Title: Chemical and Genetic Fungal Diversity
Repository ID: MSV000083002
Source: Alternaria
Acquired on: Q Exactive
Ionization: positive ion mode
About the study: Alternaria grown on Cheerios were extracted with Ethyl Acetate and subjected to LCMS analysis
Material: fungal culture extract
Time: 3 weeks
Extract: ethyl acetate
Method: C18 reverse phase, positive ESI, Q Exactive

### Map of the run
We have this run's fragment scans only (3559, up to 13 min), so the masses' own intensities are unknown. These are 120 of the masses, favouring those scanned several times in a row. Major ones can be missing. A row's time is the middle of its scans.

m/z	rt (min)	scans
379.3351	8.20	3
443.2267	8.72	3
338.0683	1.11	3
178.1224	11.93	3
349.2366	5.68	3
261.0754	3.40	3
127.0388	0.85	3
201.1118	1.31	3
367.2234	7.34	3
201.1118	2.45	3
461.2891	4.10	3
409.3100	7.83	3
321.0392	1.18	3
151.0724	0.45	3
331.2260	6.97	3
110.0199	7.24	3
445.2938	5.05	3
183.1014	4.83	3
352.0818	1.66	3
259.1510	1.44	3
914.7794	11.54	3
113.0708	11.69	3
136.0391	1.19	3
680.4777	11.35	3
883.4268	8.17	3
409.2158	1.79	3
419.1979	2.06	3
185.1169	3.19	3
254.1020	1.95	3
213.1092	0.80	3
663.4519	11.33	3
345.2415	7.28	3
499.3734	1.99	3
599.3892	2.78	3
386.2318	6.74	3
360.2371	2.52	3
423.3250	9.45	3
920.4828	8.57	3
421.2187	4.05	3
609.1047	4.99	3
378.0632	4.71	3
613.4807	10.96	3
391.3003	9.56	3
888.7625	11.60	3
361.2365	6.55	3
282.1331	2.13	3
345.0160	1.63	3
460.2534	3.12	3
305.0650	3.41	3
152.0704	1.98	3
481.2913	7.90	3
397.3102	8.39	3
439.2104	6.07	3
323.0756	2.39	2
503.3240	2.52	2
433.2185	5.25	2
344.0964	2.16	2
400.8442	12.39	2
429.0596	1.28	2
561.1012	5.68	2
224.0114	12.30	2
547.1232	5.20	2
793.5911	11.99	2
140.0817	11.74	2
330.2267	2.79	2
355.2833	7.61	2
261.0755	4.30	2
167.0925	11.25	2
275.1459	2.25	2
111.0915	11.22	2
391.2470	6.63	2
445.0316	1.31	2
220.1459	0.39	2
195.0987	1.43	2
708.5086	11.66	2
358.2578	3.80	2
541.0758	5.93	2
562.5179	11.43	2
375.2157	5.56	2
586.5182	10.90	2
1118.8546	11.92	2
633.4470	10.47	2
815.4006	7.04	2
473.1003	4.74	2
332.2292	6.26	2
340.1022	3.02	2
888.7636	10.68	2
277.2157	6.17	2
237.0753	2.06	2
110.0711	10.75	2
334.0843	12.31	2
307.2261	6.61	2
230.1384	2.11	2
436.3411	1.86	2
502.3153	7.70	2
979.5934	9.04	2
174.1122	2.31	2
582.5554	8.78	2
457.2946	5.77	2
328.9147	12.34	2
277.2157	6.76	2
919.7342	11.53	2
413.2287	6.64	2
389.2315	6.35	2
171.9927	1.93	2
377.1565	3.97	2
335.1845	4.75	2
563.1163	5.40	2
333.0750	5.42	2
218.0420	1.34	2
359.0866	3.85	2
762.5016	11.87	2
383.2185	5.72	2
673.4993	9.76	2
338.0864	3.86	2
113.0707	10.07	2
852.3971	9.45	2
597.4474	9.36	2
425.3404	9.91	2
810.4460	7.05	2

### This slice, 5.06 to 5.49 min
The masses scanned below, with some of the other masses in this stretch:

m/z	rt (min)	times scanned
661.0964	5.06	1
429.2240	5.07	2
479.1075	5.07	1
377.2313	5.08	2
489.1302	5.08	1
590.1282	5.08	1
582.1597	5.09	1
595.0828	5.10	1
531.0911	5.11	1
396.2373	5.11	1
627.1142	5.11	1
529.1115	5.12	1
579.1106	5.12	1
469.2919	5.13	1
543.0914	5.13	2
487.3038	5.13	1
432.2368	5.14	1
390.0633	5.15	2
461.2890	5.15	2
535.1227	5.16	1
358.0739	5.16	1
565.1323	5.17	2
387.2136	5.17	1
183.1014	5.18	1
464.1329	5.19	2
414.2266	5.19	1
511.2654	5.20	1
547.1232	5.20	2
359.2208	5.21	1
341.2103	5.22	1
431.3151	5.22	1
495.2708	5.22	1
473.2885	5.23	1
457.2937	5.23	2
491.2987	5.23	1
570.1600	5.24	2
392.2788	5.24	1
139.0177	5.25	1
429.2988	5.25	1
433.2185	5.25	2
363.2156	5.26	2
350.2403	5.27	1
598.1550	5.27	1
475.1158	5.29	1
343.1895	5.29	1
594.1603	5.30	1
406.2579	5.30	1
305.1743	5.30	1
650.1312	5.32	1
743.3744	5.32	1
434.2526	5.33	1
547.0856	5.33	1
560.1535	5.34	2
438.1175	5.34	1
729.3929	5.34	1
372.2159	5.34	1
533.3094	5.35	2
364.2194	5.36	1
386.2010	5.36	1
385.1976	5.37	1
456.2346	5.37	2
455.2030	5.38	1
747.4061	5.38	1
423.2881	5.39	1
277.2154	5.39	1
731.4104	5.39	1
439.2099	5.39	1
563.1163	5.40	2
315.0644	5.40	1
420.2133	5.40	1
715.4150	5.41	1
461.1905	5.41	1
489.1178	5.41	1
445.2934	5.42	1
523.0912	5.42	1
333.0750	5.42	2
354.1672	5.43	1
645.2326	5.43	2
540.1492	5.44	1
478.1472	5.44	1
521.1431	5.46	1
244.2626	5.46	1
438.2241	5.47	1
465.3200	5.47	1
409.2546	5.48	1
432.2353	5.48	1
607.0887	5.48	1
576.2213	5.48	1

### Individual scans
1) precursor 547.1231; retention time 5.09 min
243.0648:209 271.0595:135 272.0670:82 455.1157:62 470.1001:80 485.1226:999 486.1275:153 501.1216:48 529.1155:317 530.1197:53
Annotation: Ion C29H23O11+, likely [M+H]+ of C29H22O11; structure open. Estimated probability 0.81.
Assigned peaks:
- 243.0648 C14H11O4+
- 271.0595 C15H11O5+
- 485.1226 C28H21O8+ (loss of CH2O3)

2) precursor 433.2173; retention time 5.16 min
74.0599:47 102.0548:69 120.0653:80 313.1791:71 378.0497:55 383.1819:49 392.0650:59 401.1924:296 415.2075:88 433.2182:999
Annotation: Tentative composition C22H34NaO7+. A better scan would help confirm this. Estimated probability 0.74.
Assigned peaks:
- 313.1791 C20H25O3+
- 401.1924 C21H30NaO6+ (loss of CH4O)
- 415.2075 C22H32NaO6+ (loss of H2O)
- 433.2182 C22H34NaO7+ (precursor)

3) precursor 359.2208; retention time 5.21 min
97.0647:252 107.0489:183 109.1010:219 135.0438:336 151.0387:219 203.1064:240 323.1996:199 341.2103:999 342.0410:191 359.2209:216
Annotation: Ion formula C22H31O4+; adduct and structure open. Estimated probability 1.00.
Assigned peaks:
- 97.0647 C6H9O+
- 107.0489 C7H7O+
- 109.1010 C8H13+
- 135.0438 C8H7O2+
- 151.0387 C8H7O3+
- 203.1064 C13H15O2+
- 323.1996 C22H27O2+ (loss of 2 H2O)
- 341.2103 C22H29O3+ (loss of H2O)
- 359.2209 C22H31O4+ (precursor)

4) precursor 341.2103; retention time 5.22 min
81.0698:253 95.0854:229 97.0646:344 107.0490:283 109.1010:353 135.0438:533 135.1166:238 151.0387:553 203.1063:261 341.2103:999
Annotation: Ion formula C22H29O3+; adduct and structure open. Estimated probability 1.00.
Assigned peaks:
- 81.0698 C6H9+
- 95.0854 C7H11+
- 97.0646 C6H9O+
- 107.0490 C7H7O+
- 109.1010 C8H13+
- 135.0438 C8H7O2+
- 135.1166 C10H15+
- 151.0387 C8H7O3+
- 203.1063 C13H15O2+
- 341.2103 C22H29O3+ (precursor)

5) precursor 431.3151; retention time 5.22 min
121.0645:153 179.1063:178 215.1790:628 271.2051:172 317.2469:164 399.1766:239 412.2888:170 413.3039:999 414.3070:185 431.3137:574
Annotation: Ion formula C27H43O4+; adduct and structure open. Estimated probability 1.00.
Assigned peaks:
- 121.0645 C8H9O+
- 179.1063 C11H15O2+
- 215.1790 C16H23+
- 271.2051 C19H27O+
- 317.2469 C21H33O2+
- 413.3039 C27H41O3+ (loss of H2O)
- 431.3137 C27H43O4+ (precursor)

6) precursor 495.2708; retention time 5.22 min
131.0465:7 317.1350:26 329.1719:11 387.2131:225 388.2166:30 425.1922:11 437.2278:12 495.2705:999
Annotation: Ion C28H40NaO6+, likely [M+Na]+ of C28H40O6; structure open. Estimated probability 0.98.
Assigned peaks:
- 317.1350 C16H22NaO5+
- 329.1719 C18H26NaO4+
- 387.2131 C21H32NaO5+
- 425.1922 C23H30NaO6+ (loss of C5H10)
- 437.2278 C25H34NaO5+ (loss of C3H6O)
- 495.2705 C28H40NaO6+ (precursor)

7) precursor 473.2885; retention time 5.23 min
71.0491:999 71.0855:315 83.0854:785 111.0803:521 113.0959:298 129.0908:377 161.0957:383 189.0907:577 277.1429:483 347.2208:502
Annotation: Elutes with scan 6, and the two masses fit one molecule, C28H40O6, as [M+Na]+ there and [M+H]+ here. That would make the ion C28H41O6+.
Assigned peaks:
- 71.0491 C4H7O+
- 71.0855 C5H11+
- 83.0854 C6H11+
- 111.0803 C7H11O+
- 113.0959 C7H13O+
- 129.0908 C7H13O2+
- 161.0957 C11H13O+
- 189.0907 C12H13O2+
- 277.1429 C16H21O4+
- 347.2208 C21H31O4+

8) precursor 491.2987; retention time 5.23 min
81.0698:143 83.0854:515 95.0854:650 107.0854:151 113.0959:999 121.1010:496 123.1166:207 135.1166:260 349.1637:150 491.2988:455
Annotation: Ion formula C28H43O7+; adduct and structure open. Estimated probability 0.93.
Assigned peaks:
- 81.0698 C6H9+
- 83.0854 C6H11+
- 95.0854 C7H11+
- 107.0854 C8H11+
- 113.0959 C7H13O+
- 121.1010 C9H13+
- 123.1166 C9H15+
- 135.1166 C10H15+
- 349.1637 C19H25O6+
- 491.2988 C28H43O7+ (precursor)

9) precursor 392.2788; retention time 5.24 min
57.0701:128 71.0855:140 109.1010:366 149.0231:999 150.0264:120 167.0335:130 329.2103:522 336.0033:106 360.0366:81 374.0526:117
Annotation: Ion C23H38NO4+, likely [M+NH4]+ of C23H34O4; structure open. Estimated probability 0.98. Likely class: Prenol lipids.
Assigned peaks:
- 57.0701 C4H9+
- 71.0855 C5H11+
- 109.1010 C8H13+
- 149.0231 C8H5O3+
- 167.0335 C8H7O4+
- 329.2103 C21H29O3+

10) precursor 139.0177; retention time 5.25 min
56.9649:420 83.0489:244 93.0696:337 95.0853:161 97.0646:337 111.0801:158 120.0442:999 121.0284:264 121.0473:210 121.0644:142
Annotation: Likely calcium adduct ion: CaC4H7N2O+. A better scan would help confirm this. Estimated probability 0.77.

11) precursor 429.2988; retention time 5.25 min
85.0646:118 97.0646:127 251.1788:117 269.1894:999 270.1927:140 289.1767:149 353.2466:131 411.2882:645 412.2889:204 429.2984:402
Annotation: Ion formula C27H41O4+; adduct and structure open. Estimated probability 1.00.
Assigned peaks:
- 85.0646 C5H9O+
- 97.0646 C6H9O+
- 251.1788 C19H23+
- 269.1894 C19H25O+
- 353.2466 C24H33O2+ (loss of C3H8O2)
- 411.2882 C27H39O3+ (loss of H2O)
- 429.2984 C27H41O4+ (precursor)

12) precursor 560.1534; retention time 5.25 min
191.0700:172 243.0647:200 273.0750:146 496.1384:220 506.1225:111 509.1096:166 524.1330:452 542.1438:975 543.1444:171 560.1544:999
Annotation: Tentatively COc1cc(O)c2c(c1)C1=CC3=Nc4cc(C)c(-c5cc(OC)cc(O)c5C(=O)O)cc4OC3(O)CC1(C)OC2=O or a related isomer (C30H25NO10, [M+H]+). Estimated probability 0.52. Likely class: Benzoxazines.
Chance of each structure for C30H25NO10 [M+H]+:
- COc1cc(O)c2c(c1)C1=CC3=Nc4cc(C)c(-c5cc(OC)cc(O)c5C(=O)O)cc4OC3(O)CC1(C)OC2=O 0.41
- something else 0.59
Assigned peaks:
- 191.0700 C11H11O3+
- 243.0647 C14H11O4+
- 273.0750 C15H13O5+
- 496.1384 C29H22NO7+ (loss of CH2O2 + H2O)
- 506.1225 C30H20NO7+ (loss of 3 H2O)
- 509.1096 C29H19NO8+•
- 524.1330 C30H22NO8+ (loss of 2 H2O)
- 542.1438 C30H24NO9+ (loss of H2O)
- 560.1544 C30H26NO10+ (precursor)

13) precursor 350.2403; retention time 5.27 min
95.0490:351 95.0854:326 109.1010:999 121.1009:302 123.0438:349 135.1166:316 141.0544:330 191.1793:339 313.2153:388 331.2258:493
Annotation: Ion C21H33O4+, likely [M+H]+ of C21H32O4; structure open. The selected precursor is its M+1 isotope peak. Estimated probability 0.74.

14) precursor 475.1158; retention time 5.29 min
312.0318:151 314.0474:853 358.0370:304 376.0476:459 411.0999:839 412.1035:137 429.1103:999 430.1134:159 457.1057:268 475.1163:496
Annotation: Neutral losses: H2O to 457.1057, CH2O2 to 429.1103, CH2O2 + H2O to 411.0999. No formula scored well. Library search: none.

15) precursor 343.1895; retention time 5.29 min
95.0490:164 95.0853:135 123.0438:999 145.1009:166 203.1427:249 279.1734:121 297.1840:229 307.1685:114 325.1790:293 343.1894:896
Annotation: Ion formula C21H27O4+; adduct and structure open. Estimated probability 1.00. Likely class: Prenol lipids.
Assigned peaks:
- 95.0490 C6H7O+
- 95.0853 C7H11+
- 123.0438 C7H7O2+
- 145.1009 C11H13+
- 203.1427 C14H19O+
- 279.1734 C20H23O+ (loss of CH2O2 + H2O)
- 297.1840 C20H25O2+ (loss of CH2O2)
- 307.1685 C21H23O2+ (loss of 2 H2O)
- 325.1790 C21H25O3+ (loss of H2O)
- 343.1894 C21H27O4+ (precursor)

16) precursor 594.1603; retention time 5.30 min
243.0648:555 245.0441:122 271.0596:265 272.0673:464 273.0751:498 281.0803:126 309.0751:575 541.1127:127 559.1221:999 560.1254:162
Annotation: Ion C30H28NO12+, likely [M+NH4]+ of C30H24O12; structure open. Estimated probability 0.81.
Assigned peaks:
- 243.0648 C14H11O4+
- 245.0441 C13H9O5+
- 271.0596 C15H11O5+
- 272.0673 C15H12O5+•
- 273.0751 C15H13O5+
- 281.0803 C17H13O4+
- 309.0751 C18H13O5+
- 541.1127 C30H21O10+ (loss of 2 H2O + NH3)
- 559.1221 C30H23O11+ (loss of H2O + NH3)

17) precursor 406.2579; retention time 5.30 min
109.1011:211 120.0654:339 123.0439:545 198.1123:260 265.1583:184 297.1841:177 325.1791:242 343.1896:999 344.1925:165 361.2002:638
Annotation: Ion formula C23H36NO5+; adduct and structure open. Estimated probability 0.99. Likely class: Prenol lipids.
Assigned peaks:
- 109.1011 C8H13+
- 123.0439 C7H7O2+
- 198.1123 C10H16NO3+
- 297.1841 C20H25O2+
- 325.1791 C21H25O3+
- 343.1896 C21H27O4+
- 361.2002 C21H29O5+ (loss of C2H7N)

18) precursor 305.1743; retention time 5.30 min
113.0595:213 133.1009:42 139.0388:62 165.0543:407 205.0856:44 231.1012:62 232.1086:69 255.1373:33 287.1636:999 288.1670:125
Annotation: Ion formula C18H25O4+; adduct and structure open. Estimated probability 1.00.
Assigned peaks:
- 113.0595 C6H9O2+
- 133.1009 C10H13+
- 139.0388 C7H7O3+
- 165.0543 C9H9O3+
- 205.0856 C12H13O3+
- 231.1012 C14H15O3+ (loss of C4H10O)
- 287.1636 C18H23O3+ (loss of H2O)

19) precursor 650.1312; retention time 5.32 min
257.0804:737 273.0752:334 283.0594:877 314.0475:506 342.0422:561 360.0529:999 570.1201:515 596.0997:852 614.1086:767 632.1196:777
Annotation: Neutral losses: H2O to 632.1196, 3 H2O to 596.0997. Ranked ion formulas (unconfirmed): C32H28NO12S+, score 0.79. Assuming C32H28NO12S+: assigned product ions: 632.1196 C32H26NO11S+, 614.1086 C32H24NO10S+, 596.0997 C32H22NO9S+, 570.1201 C31H24NO8S+, 360.0529 C17H14NO6S+, 342.0422 C17H12NO5S+, 314.0475 C16H12NO4S+, 283.0594 C16H11O5+, 273.0752 C15H13O5+, 257.0804 C15H13O4+. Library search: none.

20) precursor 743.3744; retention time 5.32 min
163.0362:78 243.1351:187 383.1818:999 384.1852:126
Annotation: Tentative composition C42H56NaO10+. Estimated probability 0.87. Likely class: Naphthopyrans.
Assigned peaks:
- 163.0362 C7H8NaO3+
- 243.1351 C14H20NaO2+
- 383.1818 C21H28NaO5+

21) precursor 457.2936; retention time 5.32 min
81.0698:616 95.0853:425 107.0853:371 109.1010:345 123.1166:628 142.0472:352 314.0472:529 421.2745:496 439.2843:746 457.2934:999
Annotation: Tentative composition C28H41O5+. Estimated probability 0.75.
Assigned peaks:
- 81.0698 C6H9+
- 95.0853 C7H11+
- 107.0853 C8H11+
- 109.1010 C8H13+
- 123.1166 C9H15+
- 439.2843 C28H39O4+ (loss of H2O)
- 457.2934 C28H41O5+ (precursor)

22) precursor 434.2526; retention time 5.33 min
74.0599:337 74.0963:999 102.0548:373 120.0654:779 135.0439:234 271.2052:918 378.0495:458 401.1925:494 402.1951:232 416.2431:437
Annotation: Ion C24H36NO6+, likely [M+H]+ of C24H35NO6; structure open. Estimated probability 0.76.
Assigned peaks:
- 74.0599 C3H8NO+
- 74.0963 C4H12N+
- 102.0548 C4H8NO2+
- 120.0654 C4H10NO3+
- 135.0439 C8H7O2+
- 271.2052 C19H27O+
- 416.2431 C24H34NO5+ (loss of H2O)

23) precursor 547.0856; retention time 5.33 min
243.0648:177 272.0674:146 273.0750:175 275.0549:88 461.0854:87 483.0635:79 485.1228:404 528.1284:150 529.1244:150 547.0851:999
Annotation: Ion C28H19O12+, likely [M+H]+ of C28H18O12; structure open.

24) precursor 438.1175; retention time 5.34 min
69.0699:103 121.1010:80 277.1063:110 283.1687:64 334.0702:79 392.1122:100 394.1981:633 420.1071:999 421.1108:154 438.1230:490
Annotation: Ion C23H20NO8+, likely [M+H]+ of C23H19NO8; structure open. Estimated probability 0.92.
Assigned peaks:
- 69.0699 C5H9+
- 121.1010 C9H13+
- 334.0702 C19H12NO5+
- 392.1122 C22H18NO6+ (loss of CH2O2)
- 420.1071 C23H18NO7+ (loss of H2O)

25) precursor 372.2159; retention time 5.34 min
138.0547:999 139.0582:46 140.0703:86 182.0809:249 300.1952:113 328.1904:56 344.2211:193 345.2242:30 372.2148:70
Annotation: Ion formula C22H30NO4+; adduct and structure open. Estimated probability 0.95.
Assigned peaks:
- 138.0547 C7H8NO2+
- 140.0703 C7H10NO2+
- 182.0809 C9H12NO3+
- 300.1952 C19H26NO2+ (loss of C3H4O2)
- 328.1904 C20H26NO3+ (loss of C2H4O)
- 344.2211 C21H30NO3+ (loss of CO)
- 372.2148 C22H30NO4+ (precursor)

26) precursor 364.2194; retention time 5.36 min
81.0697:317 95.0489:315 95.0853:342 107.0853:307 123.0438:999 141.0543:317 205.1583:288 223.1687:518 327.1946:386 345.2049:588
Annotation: Ion C21H31O5+, likely [M+H]+ of C21H30O5; structure open. The selected precursor is its M+1 isotope peak. Estimated probability 0.80.

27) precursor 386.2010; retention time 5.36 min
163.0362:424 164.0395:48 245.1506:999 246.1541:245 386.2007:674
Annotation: Ion C21H30NaO5+, likely [M+Na]+ of C21H30O5; structure open. The selected precursor is its M+1 isotope peak. Estimated probability 0.79.

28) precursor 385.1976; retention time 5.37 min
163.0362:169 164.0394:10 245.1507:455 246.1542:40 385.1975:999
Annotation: Ion C21H30NaO5+, likely [M+Na]+ of C21H30O5; structure open. Estimated probability 0.72.
Chance of each structure for C21H30O5 [M+Na]+:
- Talarolutin A, CC1CC(=O)C2=C(O1)OC1(C)CCC3C(C)(C)C(O)CC(=O)C3(C)C1C2 0.06
- CC1CC(=O)C2=C(O1)OC1(C)CCC3(O)C(C)(C)CCC(=O)C3(C)C1C2 0.04
- something else 0.90
Assigned peaks:
- 163.0362 C7H8NaO3+
- 245.1507 C14H22NaO2+
- 385.1975 C21H30NaO5+ (precursor)

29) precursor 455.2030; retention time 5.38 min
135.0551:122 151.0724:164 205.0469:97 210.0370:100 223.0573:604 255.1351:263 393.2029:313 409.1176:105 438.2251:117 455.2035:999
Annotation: Ion C24H32NaO7+, likely [M+Na]+ of C24H32O7; structure open. Estimated probability 0.93.
Assigned peaks:
- 151.0724 C7H12NaO2+
- 205.0469 C9H10NaO4+
- 223.0573 C9H12NaO5+
- 255.1351 C15H20NaO2+
- 393.2029 C23H30NaO4+ (loss of CH2O3)
- 455.2035 C24H32NaO7+ (precursor)

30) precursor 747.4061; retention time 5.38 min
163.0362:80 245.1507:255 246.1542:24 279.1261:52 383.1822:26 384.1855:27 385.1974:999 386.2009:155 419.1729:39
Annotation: Elutes with scan 28, and together they fit one molecule, C21H30O5, as [M+Na]+ there and [2M+Na]+ here. That would make the ion C42H60NaO10+.
Assigned peaks:
- 163.0362 C7H8NaO3+
- 245.1507 C14H22NaO2+
- 385.1974 C21H30NaO5+

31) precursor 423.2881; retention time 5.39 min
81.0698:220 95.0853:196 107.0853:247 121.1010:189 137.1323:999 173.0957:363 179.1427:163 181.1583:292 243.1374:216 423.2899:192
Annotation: Tentative composition C28H39O3+. Estimated probability 0.81.
Assigned peaks:
- 81.0698 C6H9+
- 95.0853 C7H11+
- 107.0853 C8H11+
- 121.1010 C9H13+
- 137.1323 C10H17+
- 173.0957 C12H13O+
- 179.1427 C12H19O+
- 181.1583 C12H21O+
- 243.1374 C16H19O2+
- 423.2899 C28H39O3+ (precursor)

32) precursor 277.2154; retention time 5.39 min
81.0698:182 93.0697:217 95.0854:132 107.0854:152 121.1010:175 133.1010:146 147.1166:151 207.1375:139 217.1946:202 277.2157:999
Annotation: Ion formula C18H29O2+; adduct and structure open. Estimated probability 1.00.
Assigned peaks:
- 81.0698 C6H9+
- 93.0697 C7H9+
- 95.0854 C7H11+
- 107.0854 C8H11+
- 121.1010 C9H13+
- 133.1010 C10H13+
- 147.1166 C11H15+
- 207.1375 C13H19O2+ (loss of C5H10)
- 217.1946 C16H25+ (loss of C2H4O2)
- 277.2157 C18H29O2+ (precursor)

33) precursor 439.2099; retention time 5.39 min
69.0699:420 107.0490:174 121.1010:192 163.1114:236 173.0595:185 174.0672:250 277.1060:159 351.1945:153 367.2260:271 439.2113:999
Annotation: Ion C26H31O6+, likely [M+H]+ of C26H30O6; structure open. Estimated probability 0.90.
Chance of each structure for C26H30O6 [M+H]+:
- CCC(C)C=CC=CC=CC(=O)C=C(O)C1=C2CC3=C(COC(C)C3)C(=O)C2(C)OC1=O (in silico) 0.10
- something else 0.90
Assigned peaks:
- 69.0699 C5H9+
- 107.0490 C7H7O+
- 121.1010 C9H13+
- 163.1114 C11H15O+
- 173.0595 C11H9O2+
- 174.0672 C11H10O2+•
- 277.1060 C15H17O5+
- 351.1945 C23H27O3+ (loss of C3H4O3)
- 367.2260 C24H31O3+ (loss of C2O3)
- 439.2113 C26H31O6+ (precursor)

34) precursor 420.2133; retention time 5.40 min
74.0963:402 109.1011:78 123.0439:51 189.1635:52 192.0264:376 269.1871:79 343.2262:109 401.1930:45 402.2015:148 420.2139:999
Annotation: Ion C24H31NNaO4+, likely [M+Na]+ of C24H31NO4; structure open. Estimated probability 0.75.
Assigned peaks:
- 74.0963 C4H12N+
- 109.1011 C8H13+
- 123.0439 C7H7O2+
- 189.1635 C14H21+
- 192.0264 C7H7NNaO4+
- 269.1871 C17H26NaO+
- 343.2262 C22H31O3+ (loss of C2NNaO)
- 420.2139 C24H31NNaO4+ (precursor)

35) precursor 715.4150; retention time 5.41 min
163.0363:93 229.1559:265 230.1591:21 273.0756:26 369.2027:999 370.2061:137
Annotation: Tentative composition C42H60NaO8+. Estimated probability 0.69.
Assigned peaks:
- 163.0363 C7H8NaO3+
- 229.1559 C14H22NaO+
- 369.2027 C21H30NaO4+

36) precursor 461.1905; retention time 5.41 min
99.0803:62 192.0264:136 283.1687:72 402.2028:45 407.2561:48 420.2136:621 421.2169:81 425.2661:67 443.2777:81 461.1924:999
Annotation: Elutes with scan 33, and together they fit one molecule, C26H30O6, as [M+H]+ there and [M+Na]+ here. Going by this scan only: Tentative composition C23H29N2O8+. Another ion of the same compound would help confirm this.

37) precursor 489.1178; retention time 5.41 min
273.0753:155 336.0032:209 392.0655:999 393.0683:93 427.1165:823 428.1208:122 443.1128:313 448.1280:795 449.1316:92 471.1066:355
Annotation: Neutral losses: H2O to 471.1066, CH2O2 to 443.1128. No formula scored well. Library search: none.

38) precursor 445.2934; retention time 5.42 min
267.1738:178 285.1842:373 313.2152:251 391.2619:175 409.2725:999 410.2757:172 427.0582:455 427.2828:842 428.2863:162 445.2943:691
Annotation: Ion C27H41O5+, likely [M+H]+ of C27H40O5; structure open. Estimated probability 0.77.
Assigned peaks:
- 267.1738 C19H23O+
- 285.1842 C19H25O2+
- 313.2152 C21H29O2+
- 391.2619 C27H35O2+ (loss of 3 H2O)
- 409.2725 C27H37O3+ (loss of 2 H2O)
- 427.2828 C27H39O4+ (loss of H2O)
- 445.2943 C27H41O5+ (precursor)

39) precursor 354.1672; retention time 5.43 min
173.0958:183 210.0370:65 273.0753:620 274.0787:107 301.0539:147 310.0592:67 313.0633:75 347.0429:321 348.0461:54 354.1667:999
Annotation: Tentative composition C19H25NNaO4+.

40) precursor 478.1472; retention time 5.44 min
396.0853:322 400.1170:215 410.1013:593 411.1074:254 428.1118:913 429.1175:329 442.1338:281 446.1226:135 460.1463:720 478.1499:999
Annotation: Ion C26H24NO8+, likely [M+H]+ of C26H23NO8; structure open. Estimated probability 0.96.
Assigned peaks:
- 396.0853 C24H14NO5+
- 400.1170 C24H18NO5+ (loss of C2H6O3)
- 410.1013 C25H16NO5+
- 428.1118 C25H18NO6+
- 446.1226 C25H20NO7+ (loss of CH4O)
- 478.1499 C26H24NO8+ (precursor)

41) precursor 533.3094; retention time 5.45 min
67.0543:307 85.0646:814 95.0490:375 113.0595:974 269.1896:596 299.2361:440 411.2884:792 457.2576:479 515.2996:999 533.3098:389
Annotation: Ion formula C30H45O8+; adduct and structure open. Estimated probability 0.99.
Assigned peaks:
- 67.0543 C5H7+
- 85.0646 C5H9O+
- 95.0490 C6H7O+
- 113.0595 C6H9O2+
- 269.1896 C19H25O+
- 299.2361 C21H31O+
- 411.2884 C27H39O3+
- 457.2576 C27H37O6+ (loss of C3H8O2)
- 515.2996 C30H43O7+ (loss of H2O)
- 533.3098 C30H45O8+ (precursor)

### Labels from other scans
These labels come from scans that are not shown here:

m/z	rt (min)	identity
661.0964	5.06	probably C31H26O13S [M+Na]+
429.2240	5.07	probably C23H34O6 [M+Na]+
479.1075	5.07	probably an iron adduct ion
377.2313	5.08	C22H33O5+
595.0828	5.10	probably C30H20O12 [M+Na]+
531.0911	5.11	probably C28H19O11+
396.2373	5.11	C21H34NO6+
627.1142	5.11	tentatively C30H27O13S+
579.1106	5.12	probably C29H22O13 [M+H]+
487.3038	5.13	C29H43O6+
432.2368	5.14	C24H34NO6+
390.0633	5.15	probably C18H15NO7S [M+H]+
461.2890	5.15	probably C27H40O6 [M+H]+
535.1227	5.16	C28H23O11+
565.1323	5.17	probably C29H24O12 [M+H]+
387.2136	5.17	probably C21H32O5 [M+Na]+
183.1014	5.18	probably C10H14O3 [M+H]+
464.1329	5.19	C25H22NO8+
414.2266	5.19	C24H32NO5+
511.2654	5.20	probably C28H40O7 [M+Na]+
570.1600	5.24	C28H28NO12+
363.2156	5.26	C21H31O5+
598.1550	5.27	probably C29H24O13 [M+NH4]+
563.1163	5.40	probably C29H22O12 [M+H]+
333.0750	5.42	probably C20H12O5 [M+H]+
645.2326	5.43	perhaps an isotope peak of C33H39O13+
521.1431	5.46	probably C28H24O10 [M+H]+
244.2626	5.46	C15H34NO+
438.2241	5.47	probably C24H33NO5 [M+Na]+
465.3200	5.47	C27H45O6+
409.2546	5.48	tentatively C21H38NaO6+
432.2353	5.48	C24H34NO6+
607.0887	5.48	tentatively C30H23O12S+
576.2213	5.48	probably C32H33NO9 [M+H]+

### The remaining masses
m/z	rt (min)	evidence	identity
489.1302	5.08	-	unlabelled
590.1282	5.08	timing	probably [M+NH4]+ of the molecule that gives 595.0828 (C30H20O12)
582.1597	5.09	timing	probably [M+NH4]+ of the molecule that gives 565.1323 (C29H24O12)
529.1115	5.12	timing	probably [M+H-2H2O]+ of the molecule that gives 565.1323 (C29H24O12)
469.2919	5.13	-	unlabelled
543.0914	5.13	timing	probably [M+H-2H2O]+ of the molecule that gives 579.1106 (C29H22O13)
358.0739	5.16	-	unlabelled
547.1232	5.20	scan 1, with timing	probably [M+H-H2O]+ of the molecule that gives 565.1323 (C29H24O12)
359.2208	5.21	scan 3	C22H31O4+
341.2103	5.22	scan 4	C22H29O3+
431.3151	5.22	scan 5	C27H43O4+
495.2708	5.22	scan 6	probably C28H40O6 [M+Na]+
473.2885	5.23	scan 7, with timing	probably [M+H]+ of the molecule that gives 495.2708 (C28H40O6)
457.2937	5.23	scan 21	tentatively C28H41O5+
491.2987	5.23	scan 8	C28H43O7+
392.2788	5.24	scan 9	probably C23H34O4 [M+NH4]+
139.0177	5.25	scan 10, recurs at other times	probably a calcium adduct ion (perhaps background, or a peak's tail)
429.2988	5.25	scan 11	C27H41O4+
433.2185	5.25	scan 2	tentatively C22H34NaO7+
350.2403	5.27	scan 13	perhaps an isotope peak of C21H33O4+
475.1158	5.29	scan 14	unlabelled
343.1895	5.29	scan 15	C21H27O4+
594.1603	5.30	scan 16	probably C30H24O12 [M+NH4]+
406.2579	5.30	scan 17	C23H36NO5+
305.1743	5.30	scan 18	C18H25O4+
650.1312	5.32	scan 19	unlabelled
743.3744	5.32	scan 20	tentatively C42H56NaO10+
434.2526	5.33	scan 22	probably C24H35NO6 [M+H]+
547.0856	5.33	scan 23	probably C28H18O12 [M+H]+
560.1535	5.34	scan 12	tentatively COc1cc(O)c2c(c1)C1=CC3=Nc4cc(C)c(-c5cc(OC)cc(O)c5C(=O)O)cc4OC3(O)CC1(C)OC2=O or an isomer, C30H25NO10 [M+H]+
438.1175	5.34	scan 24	probably C23H19NO8 [M+H]+
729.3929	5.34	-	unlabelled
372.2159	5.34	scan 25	C22H30NO4+
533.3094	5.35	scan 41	C30H45O8+
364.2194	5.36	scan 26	perhaps an isotope peak of C21H31O5+
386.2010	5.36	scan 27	perhaps an isotope peak of C21H30NaO5+
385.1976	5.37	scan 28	probably C21H30O5 [M+Na]+
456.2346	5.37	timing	probably [M+Na]+ of the molecule that gives 434.2526 (C24H35NO6)
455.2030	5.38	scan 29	probably C24H32O7 [M+Na]+
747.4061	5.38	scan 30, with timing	probably [2M+Na]+ of the molecule that gives 385.1976 (C21H30O5)
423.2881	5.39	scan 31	tentatively C28H39O3+
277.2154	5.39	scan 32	C18H29O2+
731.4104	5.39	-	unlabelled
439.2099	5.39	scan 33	probably C26H30O6 [M+H]+
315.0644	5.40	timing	probably [M+H-H2O]+ of the molecule that gives 333.0750 (C20H12O5)
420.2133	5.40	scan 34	probably C24H31NO4 [M+Na]+
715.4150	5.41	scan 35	tentatively C42H60NaO8+
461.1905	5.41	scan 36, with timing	tentatively C23H29N2O8+, though it may just be [M+Na]+ of the molecule that gives 439.2099 (C26H30O6)
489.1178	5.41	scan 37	unlabelled
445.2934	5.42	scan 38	probably C27H40O5 [M+H]+
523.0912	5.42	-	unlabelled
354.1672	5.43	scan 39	tentatively C19H25NNaO4+
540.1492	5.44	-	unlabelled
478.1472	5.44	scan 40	probably C26H23NO8 [M+H]+

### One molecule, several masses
- At 5.10 min, 2 masses probably come from one molecule, C30H20O12: 595.0828 [M+Na]+ and 590.1282 [M+NH4]+.
- At 5.12 min, 2 masses probably come from one molecule, C29H22O13: 579.1106 [M+H]+ and 543.0914 [M+H-2H2O]+.
- At 5.17 min, 4 masses probably come from one molecule, C29H24O12: 565.1323 [M+H]+, 582.1597 [M+NH4]+, 547.1232 [M+H-H2O]+ and 529.1115 [M+H-2H2O]+.
- At 5.22 min, 2 masses probably come from one molecule, C28H40O6: 495.2708 [M+Na]+ and 473.2885 [M+H]+.
- At 5.33 min, 2 masses probably come from one molecule, C24H35NO6: 434.2526 [M+H]+ and 456.2346 [M+Na]+.
- At 5.37 min, 2 masses probably come from one molecule, C21H30O5: 385.1976 [M+Na]+ and 747.4061 [2M+Na]+.
- At 5.42 min, 2 masses probably come from one molecule, C20H12O5: 333.0750 [M+H]+ and 315.0644 [M+H-H2O]+.